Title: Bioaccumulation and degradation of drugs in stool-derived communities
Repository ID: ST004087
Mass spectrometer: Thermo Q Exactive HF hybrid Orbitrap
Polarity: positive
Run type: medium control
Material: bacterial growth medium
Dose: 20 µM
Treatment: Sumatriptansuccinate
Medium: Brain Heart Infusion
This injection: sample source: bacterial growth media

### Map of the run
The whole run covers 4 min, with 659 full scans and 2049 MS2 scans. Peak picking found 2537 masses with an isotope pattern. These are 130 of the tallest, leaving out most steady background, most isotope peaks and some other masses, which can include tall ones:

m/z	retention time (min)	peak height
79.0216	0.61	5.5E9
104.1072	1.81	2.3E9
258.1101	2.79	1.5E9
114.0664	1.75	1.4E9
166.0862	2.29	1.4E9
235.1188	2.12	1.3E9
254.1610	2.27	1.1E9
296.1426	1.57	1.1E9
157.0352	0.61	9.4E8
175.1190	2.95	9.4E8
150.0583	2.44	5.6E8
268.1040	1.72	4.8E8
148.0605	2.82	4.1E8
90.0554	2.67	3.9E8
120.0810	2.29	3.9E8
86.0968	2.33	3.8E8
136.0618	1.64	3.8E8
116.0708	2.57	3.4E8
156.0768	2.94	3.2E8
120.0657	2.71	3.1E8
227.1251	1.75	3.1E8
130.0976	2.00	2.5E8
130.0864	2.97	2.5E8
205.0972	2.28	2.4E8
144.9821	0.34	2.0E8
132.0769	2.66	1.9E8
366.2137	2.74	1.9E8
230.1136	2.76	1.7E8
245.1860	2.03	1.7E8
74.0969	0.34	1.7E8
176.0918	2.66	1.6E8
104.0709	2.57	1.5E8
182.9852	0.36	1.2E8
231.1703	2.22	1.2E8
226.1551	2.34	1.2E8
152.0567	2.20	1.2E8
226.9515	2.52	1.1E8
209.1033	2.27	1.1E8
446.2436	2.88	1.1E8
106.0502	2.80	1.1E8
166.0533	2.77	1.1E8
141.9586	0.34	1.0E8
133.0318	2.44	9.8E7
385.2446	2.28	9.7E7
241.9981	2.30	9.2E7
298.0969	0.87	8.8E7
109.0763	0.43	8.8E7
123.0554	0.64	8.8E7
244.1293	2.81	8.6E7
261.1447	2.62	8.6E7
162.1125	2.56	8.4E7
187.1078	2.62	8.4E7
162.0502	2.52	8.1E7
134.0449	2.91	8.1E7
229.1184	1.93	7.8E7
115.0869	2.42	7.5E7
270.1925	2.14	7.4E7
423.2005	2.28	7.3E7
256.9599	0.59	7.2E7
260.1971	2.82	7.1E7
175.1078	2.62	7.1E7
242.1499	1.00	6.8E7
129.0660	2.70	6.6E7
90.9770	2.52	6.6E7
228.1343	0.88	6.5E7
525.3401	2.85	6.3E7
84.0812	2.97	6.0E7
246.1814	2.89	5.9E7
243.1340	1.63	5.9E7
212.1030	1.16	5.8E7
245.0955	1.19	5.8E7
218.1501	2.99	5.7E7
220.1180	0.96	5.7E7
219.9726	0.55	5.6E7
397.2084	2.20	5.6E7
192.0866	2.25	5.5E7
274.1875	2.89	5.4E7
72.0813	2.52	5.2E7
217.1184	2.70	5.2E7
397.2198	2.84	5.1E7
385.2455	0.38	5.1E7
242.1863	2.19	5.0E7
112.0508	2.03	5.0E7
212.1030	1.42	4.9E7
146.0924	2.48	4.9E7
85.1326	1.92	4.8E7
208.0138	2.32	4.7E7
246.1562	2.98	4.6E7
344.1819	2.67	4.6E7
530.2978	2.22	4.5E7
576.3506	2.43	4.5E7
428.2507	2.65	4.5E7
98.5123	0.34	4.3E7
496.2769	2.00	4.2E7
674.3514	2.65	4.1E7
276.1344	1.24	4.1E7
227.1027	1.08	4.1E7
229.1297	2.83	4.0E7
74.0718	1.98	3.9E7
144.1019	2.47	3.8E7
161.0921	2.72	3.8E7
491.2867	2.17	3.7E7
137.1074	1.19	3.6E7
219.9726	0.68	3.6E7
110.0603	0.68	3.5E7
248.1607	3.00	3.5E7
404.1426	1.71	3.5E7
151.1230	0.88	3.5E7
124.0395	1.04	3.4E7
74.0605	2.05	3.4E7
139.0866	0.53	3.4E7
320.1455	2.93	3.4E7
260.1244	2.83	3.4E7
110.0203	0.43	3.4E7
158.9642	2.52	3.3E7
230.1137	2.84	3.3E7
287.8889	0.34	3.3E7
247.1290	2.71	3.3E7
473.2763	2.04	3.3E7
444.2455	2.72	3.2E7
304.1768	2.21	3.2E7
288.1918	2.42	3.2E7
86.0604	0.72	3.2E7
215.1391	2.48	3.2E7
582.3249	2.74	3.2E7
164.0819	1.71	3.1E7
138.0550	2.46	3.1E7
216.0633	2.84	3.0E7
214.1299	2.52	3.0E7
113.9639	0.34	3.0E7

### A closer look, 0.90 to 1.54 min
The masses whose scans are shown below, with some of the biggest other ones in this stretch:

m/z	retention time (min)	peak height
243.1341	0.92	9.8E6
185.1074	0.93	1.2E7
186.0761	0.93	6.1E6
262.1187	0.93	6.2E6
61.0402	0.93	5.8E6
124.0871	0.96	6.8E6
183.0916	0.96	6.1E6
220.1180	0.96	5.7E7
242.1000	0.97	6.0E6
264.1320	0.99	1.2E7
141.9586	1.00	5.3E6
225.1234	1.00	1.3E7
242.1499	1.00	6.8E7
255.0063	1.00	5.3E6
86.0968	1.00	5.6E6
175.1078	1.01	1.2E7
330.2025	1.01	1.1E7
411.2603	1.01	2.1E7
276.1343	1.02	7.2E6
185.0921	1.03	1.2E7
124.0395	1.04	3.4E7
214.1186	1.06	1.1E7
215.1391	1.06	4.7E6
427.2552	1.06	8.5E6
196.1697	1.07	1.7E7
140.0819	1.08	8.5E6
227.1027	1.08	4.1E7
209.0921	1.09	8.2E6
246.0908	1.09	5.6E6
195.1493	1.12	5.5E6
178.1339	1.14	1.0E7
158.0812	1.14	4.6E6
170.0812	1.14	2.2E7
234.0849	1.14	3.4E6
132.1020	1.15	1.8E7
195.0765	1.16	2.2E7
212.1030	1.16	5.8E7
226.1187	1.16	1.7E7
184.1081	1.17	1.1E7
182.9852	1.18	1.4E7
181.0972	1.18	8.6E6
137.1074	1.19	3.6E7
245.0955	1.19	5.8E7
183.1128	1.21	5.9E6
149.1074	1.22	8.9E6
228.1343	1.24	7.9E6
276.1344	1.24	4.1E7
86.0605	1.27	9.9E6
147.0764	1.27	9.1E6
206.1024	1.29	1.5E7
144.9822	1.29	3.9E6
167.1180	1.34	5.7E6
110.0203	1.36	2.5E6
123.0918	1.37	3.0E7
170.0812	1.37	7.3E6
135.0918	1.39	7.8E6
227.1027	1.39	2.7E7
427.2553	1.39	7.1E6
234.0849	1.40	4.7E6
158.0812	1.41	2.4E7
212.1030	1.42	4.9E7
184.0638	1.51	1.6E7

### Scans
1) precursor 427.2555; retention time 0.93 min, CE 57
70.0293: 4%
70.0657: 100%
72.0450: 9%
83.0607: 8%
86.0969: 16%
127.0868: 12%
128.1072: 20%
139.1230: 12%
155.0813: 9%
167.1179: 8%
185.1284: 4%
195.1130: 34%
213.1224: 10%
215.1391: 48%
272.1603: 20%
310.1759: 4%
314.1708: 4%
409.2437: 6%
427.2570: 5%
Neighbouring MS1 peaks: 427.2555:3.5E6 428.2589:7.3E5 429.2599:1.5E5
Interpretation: C20H35N4O6+; most likely C20H34N4O6 as [M+H]+. No structure assigned. Confidence 0.89. Class: Polypeptides.
Chance of each structure for C20H34N4O6 [M+H]+: CC(=O)NC(CC(C)C)C(=O)NCC(=O)N1CCCC1C(=O)NC(C(=O)O)C(C)C (in silico): 0.12 | something else: 0.88
Fragment ions: 70.0657: C4H8N+ | 72.0450: C3H6NO+ | 83.0607: C4H7N2+ | 86.0969: C5H12N+ | 127.0868: C6H11N2O+ | 128.1072: C7H14NO+ | 139.1230: C8H15N2+ | 155.0813: C7H11N2O2+ | 167.1179: C9H15N2O+ | 185.1284: C9H17N2O2+ | 195.1130: C10H15N2O2+ | 215.1391: C10H19N2O3+ | 272.1603: C12H22N3O4+ loss of C8H13NO2 | 427.2570: precursor

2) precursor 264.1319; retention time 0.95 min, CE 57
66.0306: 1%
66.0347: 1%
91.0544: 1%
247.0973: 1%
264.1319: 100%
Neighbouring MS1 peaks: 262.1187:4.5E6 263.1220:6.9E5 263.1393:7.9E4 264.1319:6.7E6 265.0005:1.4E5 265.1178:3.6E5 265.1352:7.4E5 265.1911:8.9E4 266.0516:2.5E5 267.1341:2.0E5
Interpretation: Ion formula C11H19N3NaO3+; adduct and structure open. Confidence 0.98. Class: Carboxylic acids and derivatives. Another ion of the same compound would help confirm this.
Fragment ions: 66.0306: C2H5NNa+ loss of C9H14N2O3 | 66.0347: C4H4N+ loss of C7H15N2NaO3 | 91.0544: C7H7+ loss of C4H12N3NaO3 | 264.1319: precursor

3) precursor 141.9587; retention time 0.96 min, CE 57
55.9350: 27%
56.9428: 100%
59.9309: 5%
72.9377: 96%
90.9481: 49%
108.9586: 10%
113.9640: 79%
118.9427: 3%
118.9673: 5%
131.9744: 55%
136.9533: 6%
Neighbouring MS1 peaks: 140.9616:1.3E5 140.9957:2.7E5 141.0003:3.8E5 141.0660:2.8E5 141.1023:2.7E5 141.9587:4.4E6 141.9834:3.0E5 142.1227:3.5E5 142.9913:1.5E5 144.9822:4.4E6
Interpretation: Likely inorganic or metal-containing ion. Confidence 0.80.

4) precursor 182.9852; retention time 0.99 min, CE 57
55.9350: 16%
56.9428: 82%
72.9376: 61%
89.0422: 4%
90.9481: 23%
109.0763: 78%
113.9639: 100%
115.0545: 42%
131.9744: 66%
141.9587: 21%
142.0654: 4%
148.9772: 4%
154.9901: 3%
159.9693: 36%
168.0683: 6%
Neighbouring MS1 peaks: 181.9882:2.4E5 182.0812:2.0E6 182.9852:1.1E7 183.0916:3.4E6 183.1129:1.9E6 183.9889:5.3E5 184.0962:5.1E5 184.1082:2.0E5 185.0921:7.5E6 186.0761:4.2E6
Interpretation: Likely inorganic or metal-containing ion. Confidence 0.80.

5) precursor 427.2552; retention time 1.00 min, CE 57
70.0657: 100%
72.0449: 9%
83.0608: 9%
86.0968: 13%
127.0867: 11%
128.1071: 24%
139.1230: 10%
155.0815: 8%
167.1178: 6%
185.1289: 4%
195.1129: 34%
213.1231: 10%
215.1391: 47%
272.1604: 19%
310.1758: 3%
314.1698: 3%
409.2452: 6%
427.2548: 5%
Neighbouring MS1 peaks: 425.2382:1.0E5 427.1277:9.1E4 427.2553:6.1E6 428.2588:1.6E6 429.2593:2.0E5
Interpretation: C20H35N4O6+; most likely C20H34N4O6 as [M+H]+. No structure assigned. Confidence 0.89. Class: Polypeptides.
Chance of each structure for C20H34N4O6 [M+H]+: CC(=O)NC(CC(C)C)C(=O)NCC(=O)N1CCCC1C(=O)NC(C(=O)O)C(C)C (in silico): 0.12 | something else: 0.88
Fragment ions: 70.0657: C4H8N+ | 72.0449: C3H6NO+ | 83.0608: C4H7N2+ | 86.0968: C5H12N+ | 127.0867: C6H11N2O+ | 128.1071: C7H14NO+ | 139.1230: C8H15N2+ | 155.0815: C7H11N2O2+ | 167.1178: C9H15N2O+ | 185.1289: C9H17N2O2+ | 195.1129: C10H15N2O2+ | 213.1231: C10H17N2O3+ | 215.1391: C10H19N2O3+ | 272.1604: C12H22N3O4+ loss of C8H13NO2 | 409.2452: C20H33N4O5+ loss of H2O | 427.2548: precursor

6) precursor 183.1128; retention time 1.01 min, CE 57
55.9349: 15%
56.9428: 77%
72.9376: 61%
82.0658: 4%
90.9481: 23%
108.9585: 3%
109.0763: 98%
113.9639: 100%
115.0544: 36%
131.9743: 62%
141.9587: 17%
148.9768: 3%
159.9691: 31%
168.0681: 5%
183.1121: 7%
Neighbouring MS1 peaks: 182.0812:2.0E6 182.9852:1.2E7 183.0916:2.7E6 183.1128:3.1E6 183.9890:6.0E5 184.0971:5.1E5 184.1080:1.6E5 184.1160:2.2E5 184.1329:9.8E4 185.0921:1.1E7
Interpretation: Likely inorganic or metal-containing ion. Confidence 0.80. The spectrum may be mixed.

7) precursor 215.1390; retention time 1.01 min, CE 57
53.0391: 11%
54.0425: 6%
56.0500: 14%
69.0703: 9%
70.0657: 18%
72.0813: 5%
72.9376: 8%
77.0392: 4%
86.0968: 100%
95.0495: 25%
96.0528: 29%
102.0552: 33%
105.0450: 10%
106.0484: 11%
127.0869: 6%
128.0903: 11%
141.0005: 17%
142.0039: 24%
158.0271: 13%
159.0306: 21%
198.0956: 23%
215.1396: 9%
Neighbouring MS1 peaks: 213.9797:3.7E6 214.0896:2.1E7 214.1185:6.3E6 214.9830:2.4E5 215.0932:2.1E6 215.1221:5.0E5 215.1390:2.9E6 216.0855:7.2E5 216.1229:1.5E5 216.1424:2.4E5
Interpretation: Appears at about the same time as scan 1, which has this ion among its fragments, so it may be a piece broken off in the ion source. From this scan alone: C10H19N2O3+; most likely C10H18N2O3 as [M+H]+. No structure assigned. Confidence 0.76. The spectrum may be mixed.
Fragment ions: 53.0391: C4H5+ loss of C6H14N2O3 | 56.0500: C3H6N+ loss of C7H13NO3 | 69.0703: C5H9+ loss of C5H10N2O3 | 70.0657: C4H8N+ loss of C6H11NO3 | 72.0813: C4H10N+ loss of C6H9NO3 | 86.0968: C5H12N+ loss of C5H7NO3 | 95.0495: C6H7O+ loss of C4H12N2O2 | 102.0552: C4H8NO2+ loss of C6H11NO | 105.0450: C6H5N2+ | 127.0869: C6H11N2O+ loss of C4H8O2 | 215.1396: precursor

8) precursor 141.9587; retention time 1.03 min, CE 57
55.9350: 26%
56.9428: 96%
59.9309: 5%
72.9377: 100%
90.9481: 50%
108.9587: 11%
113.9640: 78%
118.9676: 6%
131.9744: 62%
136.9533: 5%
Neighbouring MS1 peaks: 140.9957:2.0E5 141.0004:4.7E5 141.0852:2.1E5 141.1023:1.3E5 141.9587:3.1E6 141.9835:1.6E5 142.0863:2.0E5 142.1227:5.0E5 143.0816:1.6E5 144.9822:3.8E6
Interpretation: Likely inorganic or metal-containing ion. Confidence 0.80.

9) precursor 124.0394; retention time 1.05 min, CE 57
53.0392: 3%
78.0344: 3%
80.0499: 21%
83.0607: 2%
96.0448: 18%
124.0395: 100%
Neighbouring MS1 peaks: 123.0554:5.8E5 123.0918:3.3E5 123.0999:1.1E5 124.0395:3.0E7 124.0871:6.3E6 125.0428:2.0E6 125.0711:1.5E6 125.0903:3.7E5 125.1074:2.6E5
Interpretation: Likely nicotinic acid, O=C(O)c1cccnc1 (C6H5NO2, [M+H]+). Confidence 0.74. Class: Pyridines and derivatives.
Chance of each structure for C6H5NO2 [M+H]+: nicotinic acid, O=C(O)c1cccnc1: 0.74 | Isonicotinic acid, O=C(O)c1ccncc1: 0.07 | 1,4-dihydrofuro[3,4-b]pyrrol-6-one, O=C1OCc2cc[nH]c21: 0.03 | something else: 0.16
Fragment ions: 53.0392: C4H5+ loss of C2HNO2 | 78.0344: C5H4N+ loss of CH2O2 | 80.0499: C5H6N+ loss of CO2 | 96.0448: C5H6NO+ loss of CO | 124.0395: precursor

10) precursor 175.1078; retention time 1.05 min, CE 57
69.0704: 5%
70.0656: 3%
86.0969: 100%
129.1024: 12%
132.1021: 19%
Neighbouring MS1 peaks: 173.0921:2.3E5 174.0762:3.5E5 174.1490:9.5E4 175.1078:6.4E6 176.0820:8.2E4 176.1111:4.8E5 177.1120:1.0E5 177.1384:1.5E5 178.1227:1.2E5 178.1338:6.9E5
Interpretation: [M+H]+ of C7H14N2O3; a weak lead is 2-(carbamoylamino)-3-methylpentanoic acid, CCC(C)C(NC(N)=O)C(=O)O or something close to it. Confidence 0.51. Class: Carboxylic acids and derivatives.
Chance of each structure for C7H14N2O3 [M+H]+: 2-(carbamoylamino)-3-methylpentanoic acid, CCC(C)C(NC(N)=O)C(=O)O: 0.40 | CC(C)CC(NC(N)=O)C(=O)O: 0.04 | something else: 0.56
Fragment ions: 69.0704: C5H9+ loss of C2H6N2O3 | 86.0969: C5H12N+ loss of C2H3NO3 | 129.1024: C6H13N2O+ loss of CH2O2 | 132.1021: C6H14NO2+ loss of HNCO

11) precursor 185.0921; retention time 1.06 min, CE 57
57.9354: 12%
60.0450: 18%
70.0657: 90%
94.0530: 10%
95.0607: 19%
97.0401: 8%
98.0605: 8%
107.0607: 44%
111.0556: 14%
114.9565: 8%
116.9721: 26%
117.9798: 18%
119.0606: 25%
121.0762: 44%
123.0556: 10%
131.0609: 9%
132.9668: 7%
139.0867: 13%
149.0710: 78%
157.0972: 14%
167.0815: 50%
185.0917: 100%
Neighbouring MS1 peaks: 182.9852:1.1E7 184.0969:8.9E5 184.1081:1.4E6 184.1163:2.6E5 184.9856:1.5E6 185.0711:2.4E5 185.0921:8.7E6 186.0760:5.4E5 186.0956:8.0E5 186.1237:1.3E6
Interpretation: [M+H]+ of C8H12N2O3; a weak lead is O=C1NC(CO)C(=O)N2CCCC12 or something close to it. Confidence 0.58.
Fragment ions: 60.0450: C2H6NO+ loss of C6H7NO2 | 70.0657: C4H8N+ loss of C4H5NO3 | 94.0530: C5H6N2+• | 95.0607: C5H7N2+ loss of C3H6O3 | 97.0401: C4H5N2O+ loss of C4H8O2 | 98.0605: C5H8NO+ loss of C3H5NO2 | 107.0607: C6H7N2+ loss of C2H6O3 | 111.0556: C5H7N2O+ loss of C3H6O2 | 119.0606: C7H7N2+ | 121.0762: C7H9N2+ loss of CH2O2 + H2O | 123.0556: C6H7N2O+ loss of C2H6O2 | 131.0609: C8H7N2+ loss of 3 H2O | 139.0867: C7H11N2O+ loss of CH2O2 | 149.0710: C8H9N2O+ loss of 2 H2O | 157.0972: C7H13N2O2+ loss of CO | 167.0815: C8H11N2O2+ loss of H2O | 185.0917: precursor

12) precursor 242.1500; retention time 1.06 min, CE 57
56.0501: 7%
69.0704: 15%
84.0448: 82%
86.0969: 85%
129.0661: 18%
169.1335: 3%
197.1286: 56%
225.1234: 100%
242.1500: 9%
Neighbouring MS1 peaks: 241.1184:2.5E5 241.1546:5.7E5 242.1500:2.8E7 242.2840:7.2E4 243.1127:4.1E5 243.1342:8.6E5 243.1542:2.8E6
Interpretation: [M+H]+ of C11H19N3O3; a weak lead is CC(C)CC1NC(=O)C(CCC(N)=O)NC1=O or something close to it. Confidence 0.64. Class: Carboxylic acids and derivatives.
Fragment ions: 56.0501: C3H6N+ loss of C8H14N2O3 | 69.0704: C5H9+ loss of C6H11N3O3 | 84.0448: C4H6NO+ loss of C7H14N2O2 | 86.0969: C5H12N+ loss of C6H8N2O3 | 129.0661: C5H9N2O2+ loss of C6H11NO | 197.1286: C10H17N2O2+ loss of CH3NO | 225.1234: C11H17N2O3+ loss of NH3 | 242.1500: precursor

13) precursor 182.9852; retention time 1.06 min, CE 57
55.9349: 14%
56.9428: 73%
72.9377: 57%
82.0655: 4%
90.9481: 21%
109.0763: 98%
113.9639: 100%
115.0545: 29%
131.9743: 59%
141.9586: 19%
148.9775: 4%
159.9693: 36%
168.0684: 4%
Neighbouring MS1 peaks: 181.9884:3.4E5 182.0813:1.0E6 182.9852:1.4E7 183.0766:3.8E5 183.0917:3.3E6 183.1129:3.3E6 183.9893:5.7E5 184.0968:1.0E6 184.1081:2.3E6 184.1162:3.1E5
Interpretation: Likely inorganic or metal-containing ion. Confidence 0.80.

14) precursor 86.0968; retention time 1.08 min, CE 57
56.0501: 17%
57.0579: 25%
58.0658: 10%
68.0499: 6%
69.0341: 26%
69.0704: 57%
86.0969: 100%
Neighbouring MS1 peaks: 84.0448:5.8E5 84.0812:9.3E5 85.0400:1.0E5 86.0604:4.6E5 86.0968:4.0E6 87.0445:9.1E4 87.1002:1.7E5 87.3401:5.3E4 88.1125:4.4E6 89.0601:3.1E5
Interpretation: C5H12N+; most likely C5H11N as [M+H]+. No structure assigned. Confidence 0.80.
Chance of each structure for C5H11N [M+H]+: pentan-2-imine, CCCC(C)=N: 0.15 | Piperidine, C1CCNCC1: 0.10 | something else: 0.75
Fragment ions: 56.0501: C3H6N+ loss of C2H6 | 58.0658: C3H8N+ loss of C2H4 | 69.0704: C5H9+ loss of NH3 | 86.0969: precursor

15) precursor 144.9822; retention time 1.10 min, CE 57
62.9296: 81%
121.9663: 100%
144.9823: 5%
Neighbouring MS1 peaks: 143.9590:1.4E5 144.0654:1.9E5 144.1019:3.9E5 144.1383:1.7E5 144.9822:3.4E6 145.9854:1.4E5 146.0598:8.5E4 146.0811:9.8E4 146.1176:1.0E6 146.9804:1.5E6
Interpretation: Likely inorganic or metal-containing ion. Confidence 0.80.

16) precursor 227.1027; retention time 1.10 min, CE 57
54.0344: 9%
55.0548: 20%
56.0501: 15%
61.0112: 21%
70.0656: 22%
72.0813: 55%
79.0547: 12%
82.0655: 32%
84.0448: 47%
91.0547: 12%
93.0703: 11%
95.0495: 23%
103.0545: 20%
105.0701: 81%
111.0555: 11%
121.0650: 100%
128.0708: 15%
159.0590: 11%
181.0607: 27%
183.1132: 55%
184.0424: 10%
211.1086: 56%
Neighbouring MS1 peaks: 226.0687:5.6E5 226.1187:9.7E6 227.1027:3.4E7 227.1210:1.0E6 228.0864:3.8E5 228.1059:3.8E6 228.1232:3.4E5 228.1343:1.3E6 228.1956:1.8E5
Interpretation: Ion formula C10H15N2O4+; adduct and structure open. Confidence 1.00.
Fragment ions: 54.0344: C3H4N+ loss of C7H11NO4 | 55.0548: C4H7+ loss of C6H8N2O4 | 56.0501: C3H6N+ loss of C7H9NO4 | 70.0656: C4H8N+ loss of C6H7NO4 | 72.0813: C4H10N+ loss of C6H5NO4 | 79.0547: C6H7+ loss of C4H8N2O4 | 82.0655: C5H8N+ loss of C5H7NO4 | 84.0448: C4H6NO+ loss of C6H9NO3 | 91.0547: C7H7+ loss of C3H8N2O4 | 93.0703: C7H9+ loss of C3H6N2O4 | 95.0495: C6H7O+ loss of C4H8N2O3 | 103.0545: C8H7+ loss of C2H8N2O4 | 105.0701: C8H9+ loss of C2H6N2O4 | 111.0555: C5H7N2O+ loss of C5H8O3 | 121.0650: C8H9O+ loss of C2H6N2O3 | 128.0708: C6H10NO2+ loss of C4H5NO2 | 181.0607: C8H9N2O3+ loss of C2H6O | 183.1132: C9H15N2O2+ loss of CO2

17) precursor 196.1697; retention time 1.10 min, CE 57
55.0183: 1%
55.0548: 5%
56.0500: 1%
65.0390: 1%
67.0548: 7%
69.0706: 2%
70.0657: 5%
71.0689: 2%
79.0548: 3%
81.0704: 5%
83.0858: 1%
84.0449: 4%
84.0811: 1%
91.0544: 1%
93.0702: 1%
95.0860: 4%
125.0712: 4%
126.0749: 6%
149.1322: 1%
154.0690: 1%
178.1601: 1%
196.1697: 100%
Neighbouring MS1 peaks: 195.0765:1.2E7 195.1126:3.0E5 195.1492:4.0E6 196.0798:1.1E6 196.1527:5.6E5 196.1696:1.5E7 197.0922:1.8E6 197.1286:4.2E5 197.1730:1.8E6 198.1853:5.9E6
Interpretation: Ion formula C12H22NO+; adduct and structure open. Confidence 1.00.
Fragment ions: 55.0183: C3H3O+ loss of C9H19N | 55.0548: C4H7+ loss of C8H15NO | 56.0500: C3H6N+ loss of C9H16O | 65.0390: C5H5+ loss of C7H17NO | 67.0548: C5H7+ loss of C7H15NO | 69.0706: C5H9+ loss of C7H13NO | 70.0657: C4H8N+ loss of C8H14O | 79.0548: C6H7+ loss of C6H15NO | 81.0704: C6H9+ loss of C6H13NO | 83.0858: C6H11+ loss of C6H11NO | 84.0449: C4H6NO+ loss of C8H16 | 84.0811: C5H10N+ loss of C7H12O | 91.0544: C7H7+ | 93.0702: C7H9+ loss of C5H13NO | 95.0860: C7H11+ loss of C5H11NO | 149.1322: C11H17+ loss of CH5NO | 178.1601: C12H20N+ loss of H2O | 196.1697: precursor

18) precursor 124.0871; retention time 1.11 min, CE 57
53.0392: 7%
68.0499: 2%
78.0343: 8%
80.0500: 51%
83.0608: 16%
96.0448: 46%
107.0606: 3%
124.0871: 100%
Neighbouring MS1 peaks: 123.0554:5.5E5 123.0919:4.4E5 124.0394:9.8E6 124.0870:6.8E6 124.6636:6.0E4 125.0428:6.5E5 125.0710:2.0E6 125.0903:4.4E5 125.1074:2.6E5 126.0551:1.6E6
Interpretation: Ion formula C6H10N3+; adduct and structure open. This scan alone may not settle the call. Confidence 0.98. The spectrum may be mixed.
Fragment ions: 53.0392: C4H5+ loss of C2H5N3 | 78.0343: C5H4N+ loss of CH6N2 | 80.0500: C5H6N+ loss of CH4N2 | 83.0608: C4H7N2+ loss of C2H3N | 107.0606: C6H7N2+ loss of NH3 | 124.0871: precursor

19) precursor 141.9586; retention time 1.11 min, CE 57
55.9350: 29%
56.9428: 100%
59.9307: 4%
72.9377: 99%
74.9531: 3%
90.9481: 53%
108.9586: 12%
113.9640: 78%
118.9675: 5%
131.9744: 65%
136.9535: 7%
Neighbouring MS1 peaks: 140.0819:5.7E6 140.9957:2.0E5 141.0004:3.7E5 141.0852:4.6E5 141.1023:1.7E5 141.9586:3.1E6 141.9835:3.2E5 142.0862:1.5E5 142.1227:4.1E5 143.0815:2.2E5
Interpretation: Likely inorganic or metal-containing ion. Confidence 0.80.

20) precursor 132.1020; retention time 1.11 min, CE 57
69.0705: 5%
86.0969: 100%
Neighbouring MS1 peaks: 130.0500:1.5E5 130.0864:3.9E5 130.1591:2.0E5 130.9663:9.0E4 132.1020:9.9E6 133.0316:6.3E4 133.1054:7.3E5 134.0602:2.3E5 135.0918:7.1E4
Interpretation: Ion formula C6H14NO2+; adduct and structure open. Confidence 1.00. Class: Carboxylic acids and derivatives. Possibly formed in the source.
Fragment ions: 69.0705: C5H9+ loss of CH5NO2 | 86.0969: C5H12N+ loss of CH2O2

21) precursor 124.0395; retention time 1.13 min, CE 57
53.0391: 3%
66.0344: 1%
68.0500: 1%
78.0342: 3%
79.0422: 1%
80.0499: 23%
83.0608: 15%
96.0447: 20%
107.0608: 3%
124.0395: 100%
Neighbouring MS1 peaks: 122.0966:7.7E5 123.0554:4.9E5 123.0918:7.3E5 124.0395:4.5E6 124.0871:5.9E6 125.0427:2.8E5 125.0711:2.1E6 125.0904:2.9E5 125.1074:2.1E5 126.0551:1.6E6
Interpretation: Likely nicotinic acid, O=C(O)c1cccnc1 (C6H5NO2, [M+H]+). Confidence 0.71. Class: Pyridines and derivatives. The spectrum may be mixed.
Chance of each structure for C6H5NO2 [M+H]+: nicotinic acid, O=C(O)c1cccnc1: 0.71 | Isonicotinic acid, O=C(O)c1ccncc1: 0.07 | 1,4-dihydrofuro[3,4-b]pyrrol-6-one, O=C1OCc2cc[nH]c21: 0.03 | something else: 0.19
Fragment ions: 53.0391: C4H5+ loss of C2HNO2 | 66.0344: C4H4N+ loss of C2H2O2 | 78.0342: C5H4N+ loss of CH2O2 | 80.0499: C5H6N+ loss of CO2 | 96.0447: C5H6NO+ loss of CO | 124.0395: precursor

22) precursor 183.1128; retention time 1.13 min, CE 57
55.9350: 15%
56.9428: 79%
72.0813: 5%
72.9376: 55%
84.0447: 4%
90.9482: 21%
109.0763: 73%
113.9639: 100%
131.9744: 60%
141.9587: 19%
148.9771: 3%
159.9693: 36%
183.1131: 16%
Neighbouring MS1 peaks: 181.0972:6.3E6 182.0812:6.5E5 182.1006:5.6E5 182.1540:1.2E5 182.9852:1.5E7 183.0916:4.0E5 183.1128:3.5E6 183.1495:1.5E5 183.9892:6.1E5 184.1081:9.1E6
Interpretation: Tentative composition C9H15N2O2+. Possibly formed in the source. Much of the strong signal is not assigned to this ion. The spectrum may be mixed.

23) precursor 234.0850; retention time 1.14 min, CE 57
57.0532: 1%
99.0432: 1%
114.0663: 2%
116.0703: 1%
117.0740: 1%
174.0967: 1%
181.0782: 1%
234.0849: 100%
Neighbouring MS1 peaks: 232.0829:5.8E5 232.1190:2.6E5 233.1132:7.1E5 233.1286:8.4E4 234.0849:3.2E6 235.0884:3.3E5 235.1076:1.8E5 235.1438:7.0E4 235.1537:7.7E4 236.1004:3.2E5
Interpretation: Ion formula C9H13N3NaO3+; adduct and structure open. Another ion of the same compound would help confirm this.

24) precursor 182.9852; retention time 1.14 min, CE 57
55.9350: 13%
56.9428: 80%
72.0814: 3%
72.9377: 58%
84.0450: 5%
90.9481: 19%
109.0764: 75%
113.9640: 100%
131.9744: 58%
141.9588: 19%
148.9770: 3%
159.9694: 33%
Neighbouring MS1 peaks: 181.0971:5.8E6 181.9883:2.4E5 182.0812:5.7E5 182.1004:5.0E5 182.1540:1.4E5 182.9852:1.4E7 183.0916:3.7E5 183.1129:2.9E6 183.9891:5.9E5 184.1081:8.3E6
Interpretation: Likely inorganic or metal-containing ion. Confidence 0.80.

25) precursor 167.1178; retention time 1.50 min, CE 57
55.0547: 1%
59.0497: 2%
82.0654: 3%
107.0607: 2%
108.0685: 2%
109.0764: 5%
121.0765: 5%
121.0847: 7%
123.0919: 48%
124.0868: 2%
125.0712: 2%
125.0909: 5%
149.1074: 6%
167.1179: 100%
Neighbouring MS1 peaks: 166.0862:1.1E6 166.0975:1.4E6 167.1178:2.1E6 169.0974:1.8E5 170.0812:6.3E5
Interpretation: Ion formula C9H15N2O+; adduct and structure open. Confidence 0.99.
Fragment ions: 59.0497: C3H7O+ loss of C6H8N2 | 82.0654: C5H8N+ loss of C4H7NO | 109.0764: C6H9N2+ loss of C3H6O | 121.0765: C7H9N2+ loss of C2H6O | 123.0919: C7H11N2+ loss of C2H4O | 125.0712: C6H9N2O+ loss of C3H6 | 149.1074: C9H13N2+ loss of H2O | 167.1179: precursor

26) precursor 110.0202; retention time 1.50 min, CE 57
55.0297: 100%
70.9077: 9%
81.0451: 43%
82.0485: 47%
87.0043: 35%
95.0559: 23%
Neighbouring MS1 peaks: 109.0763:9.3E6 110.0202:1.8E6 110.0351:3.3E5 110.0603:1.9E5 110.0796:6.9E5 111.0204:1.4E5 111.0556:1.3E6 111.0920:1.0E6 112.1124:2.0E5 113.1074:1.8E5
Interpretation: Likely inorganic or metal-containing ion. This scan alone may not settle the call. Confidence 0.90.

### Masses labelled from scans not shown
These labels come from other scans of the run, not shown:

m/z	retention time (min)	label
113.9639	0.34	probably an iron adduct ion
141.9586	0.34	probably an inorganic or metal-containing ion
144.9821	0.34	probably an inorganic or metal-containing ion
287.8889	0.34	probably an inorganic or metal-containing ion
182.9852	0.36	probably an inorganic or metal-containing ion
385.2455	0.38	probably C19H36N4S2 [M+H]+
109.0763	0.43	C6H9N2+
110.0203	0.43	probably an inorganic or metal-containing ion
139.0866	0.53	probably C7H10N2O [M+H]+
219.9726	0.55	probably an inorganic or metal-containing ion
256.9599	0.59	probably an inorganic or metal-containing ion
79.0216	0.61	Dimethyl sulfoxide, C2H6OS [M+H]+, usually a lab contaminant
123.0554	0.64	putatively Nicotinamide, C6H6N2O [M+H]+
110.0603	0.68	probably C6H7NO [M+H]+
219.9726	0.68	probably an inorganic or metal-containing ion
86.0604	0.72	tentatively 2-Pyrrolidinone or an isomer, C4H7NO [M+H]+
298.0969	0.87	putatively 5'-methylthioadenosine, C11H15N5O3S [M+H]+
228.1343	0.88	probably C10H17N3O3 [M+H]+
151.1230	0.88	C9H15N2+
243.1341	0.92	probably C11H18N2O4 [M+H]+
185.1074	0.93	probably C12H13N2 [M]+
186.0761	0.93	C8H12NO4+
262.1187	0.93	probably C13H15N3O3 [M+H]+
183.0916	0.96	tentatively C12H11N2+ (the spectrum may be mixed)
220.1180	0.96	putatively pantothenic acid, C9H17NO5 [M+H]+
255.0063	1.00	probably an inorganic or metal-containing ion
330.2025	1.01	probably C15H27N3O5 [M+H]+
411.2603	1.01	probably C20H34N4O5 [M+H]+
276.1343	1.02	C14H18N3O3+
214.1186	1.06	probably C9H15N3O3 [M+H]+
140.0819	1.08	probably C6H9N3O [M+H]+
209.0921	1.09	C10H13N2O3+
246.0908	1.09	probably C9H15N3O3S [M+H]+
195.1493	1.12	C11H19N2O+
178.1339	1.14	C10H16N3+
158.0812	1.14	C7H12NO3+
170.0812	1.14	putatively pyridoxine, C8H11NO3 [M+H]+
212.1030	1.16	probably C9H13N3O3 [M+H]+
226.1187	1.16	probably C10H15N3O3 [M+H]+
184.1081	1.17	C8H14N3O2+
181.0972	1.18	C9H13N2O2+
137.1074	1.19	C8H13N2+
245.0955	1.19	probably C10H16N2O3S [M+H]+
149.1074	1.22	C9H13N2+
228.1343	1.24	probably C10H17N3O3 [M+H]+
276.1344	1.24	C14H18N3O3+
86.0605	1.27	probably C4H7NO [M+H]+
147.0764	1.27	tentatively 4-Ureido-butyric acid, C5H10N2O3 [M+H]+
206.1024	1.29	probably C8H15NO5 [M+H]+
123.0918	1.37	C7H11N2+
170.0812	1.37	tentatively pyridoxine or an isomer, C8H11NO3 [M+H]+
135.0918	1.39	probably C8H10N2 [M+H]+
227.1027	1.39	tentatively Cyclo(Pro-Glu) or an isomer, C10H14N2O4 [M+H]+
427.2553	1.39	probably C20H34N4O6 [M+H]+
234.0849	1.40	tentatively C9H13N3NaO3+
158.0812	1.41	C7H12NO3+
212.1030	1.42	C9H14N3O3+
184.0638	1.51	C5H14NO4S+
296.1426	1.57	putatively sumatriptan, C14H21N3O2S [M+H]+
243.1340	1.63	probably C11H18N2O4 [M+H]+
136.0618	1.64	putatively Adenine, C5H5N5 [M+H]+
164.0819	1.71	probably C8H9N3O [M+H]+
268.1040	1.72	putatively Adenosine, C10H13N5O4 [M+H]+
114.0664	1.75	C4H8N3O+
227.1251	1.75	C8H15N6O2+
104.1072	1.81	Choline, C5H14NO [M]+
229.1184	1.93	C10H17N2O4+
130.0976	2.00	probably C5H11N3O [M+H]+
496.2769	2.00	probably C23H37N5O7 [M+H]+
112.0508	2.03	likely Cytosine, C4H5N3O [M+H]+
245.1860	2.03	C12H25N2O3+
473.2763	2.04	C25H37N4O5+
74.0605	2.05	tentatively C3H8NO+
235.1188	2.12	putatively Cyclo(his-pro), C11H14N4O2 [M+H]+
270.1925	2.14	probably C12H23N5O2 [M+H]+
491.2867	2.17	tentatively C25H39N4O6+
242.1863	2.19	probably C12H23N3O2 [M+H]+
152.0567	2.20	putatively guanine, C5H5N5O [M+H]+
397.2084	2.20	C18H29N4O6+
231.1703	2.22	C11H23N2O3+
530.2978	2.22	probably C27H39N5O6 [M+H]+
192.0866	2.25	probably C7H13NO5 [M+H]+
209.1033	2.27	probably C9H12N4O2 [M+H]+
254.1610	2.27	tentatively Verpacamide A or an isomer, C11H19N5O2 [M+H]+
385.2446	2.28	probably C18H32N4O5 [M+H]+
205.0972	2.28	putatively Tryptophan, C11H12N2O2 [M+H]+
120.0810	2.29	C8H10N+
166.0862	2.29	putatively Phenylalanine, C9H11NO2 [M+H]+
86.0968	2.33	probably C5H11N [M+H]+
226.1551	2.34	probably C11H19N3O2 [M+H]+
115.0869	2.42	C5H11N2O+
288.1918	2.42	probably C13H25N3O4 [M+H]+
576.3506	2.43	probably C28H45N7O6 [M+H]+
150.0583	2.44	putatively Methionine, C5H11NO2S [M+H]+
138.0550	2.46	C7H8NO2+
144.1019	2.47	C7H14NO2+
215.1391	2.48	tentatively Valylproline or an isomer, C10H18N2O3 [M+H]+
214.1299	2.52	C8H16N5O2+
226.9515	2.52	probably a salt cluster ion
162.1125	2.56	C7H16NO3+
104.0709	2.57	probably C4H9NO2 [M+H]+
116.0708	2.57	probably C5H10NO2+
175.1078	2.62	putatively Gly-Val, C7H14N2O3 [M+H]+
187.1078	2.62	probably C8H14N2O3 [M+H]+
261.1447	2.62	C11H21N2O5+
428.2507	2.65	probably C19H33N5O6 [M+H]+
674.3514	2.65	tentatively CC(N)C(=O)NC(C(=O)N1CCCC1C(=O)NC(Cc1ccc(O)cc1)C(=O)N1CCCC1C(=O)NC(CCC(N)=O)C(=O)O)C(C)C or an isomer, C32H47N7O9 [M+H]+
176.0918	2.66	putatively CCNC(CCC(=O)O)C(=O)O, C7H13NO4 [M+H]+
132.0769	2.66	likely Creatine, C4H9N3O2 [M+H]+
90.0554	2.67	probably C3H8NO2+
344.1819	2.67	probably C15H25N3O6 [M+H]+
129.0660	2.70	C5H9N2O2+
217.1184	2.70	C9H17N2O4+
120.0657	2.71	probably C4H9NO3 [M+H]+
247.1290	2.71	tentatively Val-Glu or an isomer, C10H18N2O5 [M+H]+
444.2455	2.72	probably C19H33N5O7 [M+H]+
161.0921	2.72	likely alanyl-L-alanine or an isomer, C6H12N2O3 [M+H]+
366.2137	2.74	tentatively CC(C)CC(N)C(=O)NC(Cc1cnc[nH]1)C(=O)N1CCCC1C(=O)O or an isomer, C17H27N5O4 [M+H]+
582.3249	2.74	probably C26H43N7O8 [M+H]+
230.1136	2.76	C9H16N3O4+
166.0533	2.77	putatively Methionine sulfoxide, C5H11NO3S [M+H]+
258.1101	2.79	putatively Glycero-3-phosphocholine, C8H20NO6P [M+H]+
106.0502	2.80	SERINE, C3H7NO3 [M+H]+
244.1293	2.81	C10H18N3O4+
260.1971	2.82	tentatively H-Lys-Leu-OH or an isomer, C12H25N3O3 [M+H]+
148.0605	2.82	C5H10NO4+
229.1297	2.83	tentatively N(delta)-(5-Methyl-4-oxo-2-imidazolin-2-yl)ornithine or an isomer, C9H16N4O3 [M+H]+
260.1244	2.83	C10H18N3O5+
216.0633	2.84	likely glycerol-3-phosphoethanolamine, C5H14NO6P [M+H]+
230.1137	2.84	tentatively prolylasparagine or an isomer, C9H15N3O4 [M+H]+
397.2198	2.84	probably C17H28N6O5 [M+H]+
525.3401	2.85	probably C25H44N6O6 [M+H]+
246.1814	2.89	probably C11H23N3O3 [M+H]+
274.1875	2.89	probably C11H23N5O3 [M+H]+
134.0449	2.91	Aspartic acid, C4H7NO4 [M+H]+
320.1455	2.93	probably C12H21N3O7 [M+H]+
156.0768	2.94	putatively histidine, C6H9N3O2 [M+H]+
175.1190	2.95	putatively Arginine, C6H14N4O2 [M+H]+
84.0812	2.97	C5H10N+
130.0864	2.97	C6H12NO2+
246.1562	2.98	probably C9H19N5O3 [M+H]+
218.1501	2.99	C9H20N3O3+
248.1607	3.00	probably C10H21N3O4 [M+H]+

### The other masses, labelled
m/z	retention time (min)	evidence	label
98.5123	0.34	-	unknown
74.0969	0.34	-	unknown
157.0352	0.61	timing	probably [2M+H]+ of the molecule that gives 79.0216 (Dimethyl sulfoxide), usually a lab contaminant
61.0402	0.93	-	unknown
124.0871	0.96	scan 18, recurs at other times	probably C6H10N3+ (the spectrum may be mixed) (perhaps background, or a peak's tail)
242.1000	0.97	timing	probably [M+Na]+ of the molecule that gives 220.1180 (putatively pantothenic acid)
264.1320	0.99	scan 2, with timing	probably [M+Na]+ of the molecule that gives 242.1499 (tentatively CC(C)CC1NC(=O)C(CCC(N)=O)NC1=O or an isomer)
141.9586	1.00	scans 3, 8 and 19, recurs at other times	probably an inorganic or metal-containing ion (perhaps background, or a peak's tail)
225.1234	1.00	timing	probably [M+H-NH3]+ of the molecule that gives 242.1499 (tentatively CC(C)CC1NC(=O)C(CCC(N)=O)NC1=O or an isomer)
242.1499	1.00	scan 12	tentatively CC(C)CC1NC(=O)C(CCC(N)=O)NC1=O or an isomer, C11H19N3O3 [M+H]+
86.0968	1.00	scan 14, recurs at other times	probably C5H11N [M+H]+ (perhaps background, or a peak's tail)
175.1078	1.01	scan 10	tentatively 2-(carbamoylamino)-3-methylpentanoic acid or an isomer, C7H14N2O3 [M+H]+
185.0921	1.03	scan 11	tentatively O=C1NC(CO)C(=O)N2CCCC12 or an isomer, C8H12N2O3 [M+H]+
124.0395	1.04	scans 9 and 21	likely nicotinic acid, C6H5NO2 [M+H]+
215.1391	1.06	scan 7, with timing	C10H19N2O3+, probably an in-source fragment of the molecule that gives 427.2552 (C20H34N4O6)
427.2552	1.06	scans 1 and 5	probably C20H34N4O6 [M+H]+
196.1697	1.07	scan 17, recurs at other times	C12H22NO+ (perhaps background, or a peak's tail)
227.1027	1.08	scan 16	C10H15N2O4+
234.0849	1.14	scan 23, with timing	probably [M+Na]+ of the molecule that gives 212.1030 (C9H13N3O3)
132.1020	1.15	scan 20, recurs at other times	C6H14NO2+ (perhaps background, or a peak's tail)
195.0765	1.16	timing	probably [M+H-NH3]+ of the molecule that gives 212.1030 (C9H13N3O3)
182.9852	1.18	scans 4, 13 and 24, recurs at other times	probably an inorganic or metal-containing ion (perhaps background, or a peak's tail)
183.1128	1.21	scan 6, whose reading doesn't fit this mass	unknown
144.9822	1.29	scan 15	probably an inorganic or metal-containing ion
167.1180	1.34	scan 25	C9H15N2O+
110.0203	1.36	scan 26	probably an inorganic or metal-containing ion
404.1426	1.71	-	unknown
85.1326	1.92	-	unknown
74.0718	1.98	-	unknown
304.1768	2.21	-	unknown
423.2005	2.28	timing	probably [M+K]+ of the molecule that gives 385.2446 (C18H32N4O5)
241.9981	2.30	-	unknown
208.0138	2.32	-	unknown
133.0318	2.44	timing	probably [M+H-NH3]+ of the molecule that gives 150.0583 (putatively Methionine)
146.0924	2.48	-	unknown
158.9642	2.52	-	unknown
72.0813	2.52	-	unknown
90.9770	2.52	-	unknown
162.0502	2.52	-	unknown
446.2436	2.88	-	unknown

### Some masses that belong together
- At 0.61 min, 2 masses probably come from one molecule, Dimethyl sulfoxide (C2H6OS), usually a lab contaminant: 79.0216 [M+H]+ and 157.0352 [2M+H]+.
- At 0.96 min, 2 masses probably come from one molecule, putatively pantothenic acid (C9H17NO5): 220.1180 [M+H]+ and 242.1000 [M+Na]+.
- At 1.00 min, 3 masses probably come from one molecule, tentatively CC(C)CC1NC(=O)C(CCC(N)=O)NC1=O or an isomer (C11H19N3O3): 242.1499 [M+H]+, 264.1320 [M+Na]+ and 225.1234 [M+H-NH3]+.
- At 1.06 min, 2 masses probably come from one molecule, C20H34N4O6: 427.2552 [M+H]+ and 215.1391 fragment.
- At 1.16 min, 3 masses probably come from one molecule, C9H13N3O3: 212.1030 [M+H]+, 234.0849 [M+Na]+ and 195.0765 [M+H-NH3]+.
- At 2.28 min, 2 masses probably come from one molecule, C18H32N4O5: 385.2446 [M+H]+ and 423.2005 [M+K]+.
- At 2.44 min, 2 masses probably come from one molecule, putatively Methionine (C5H11NO2S): 150.0583 [M+H]+ and 133.0318 [M+H-NH3]+.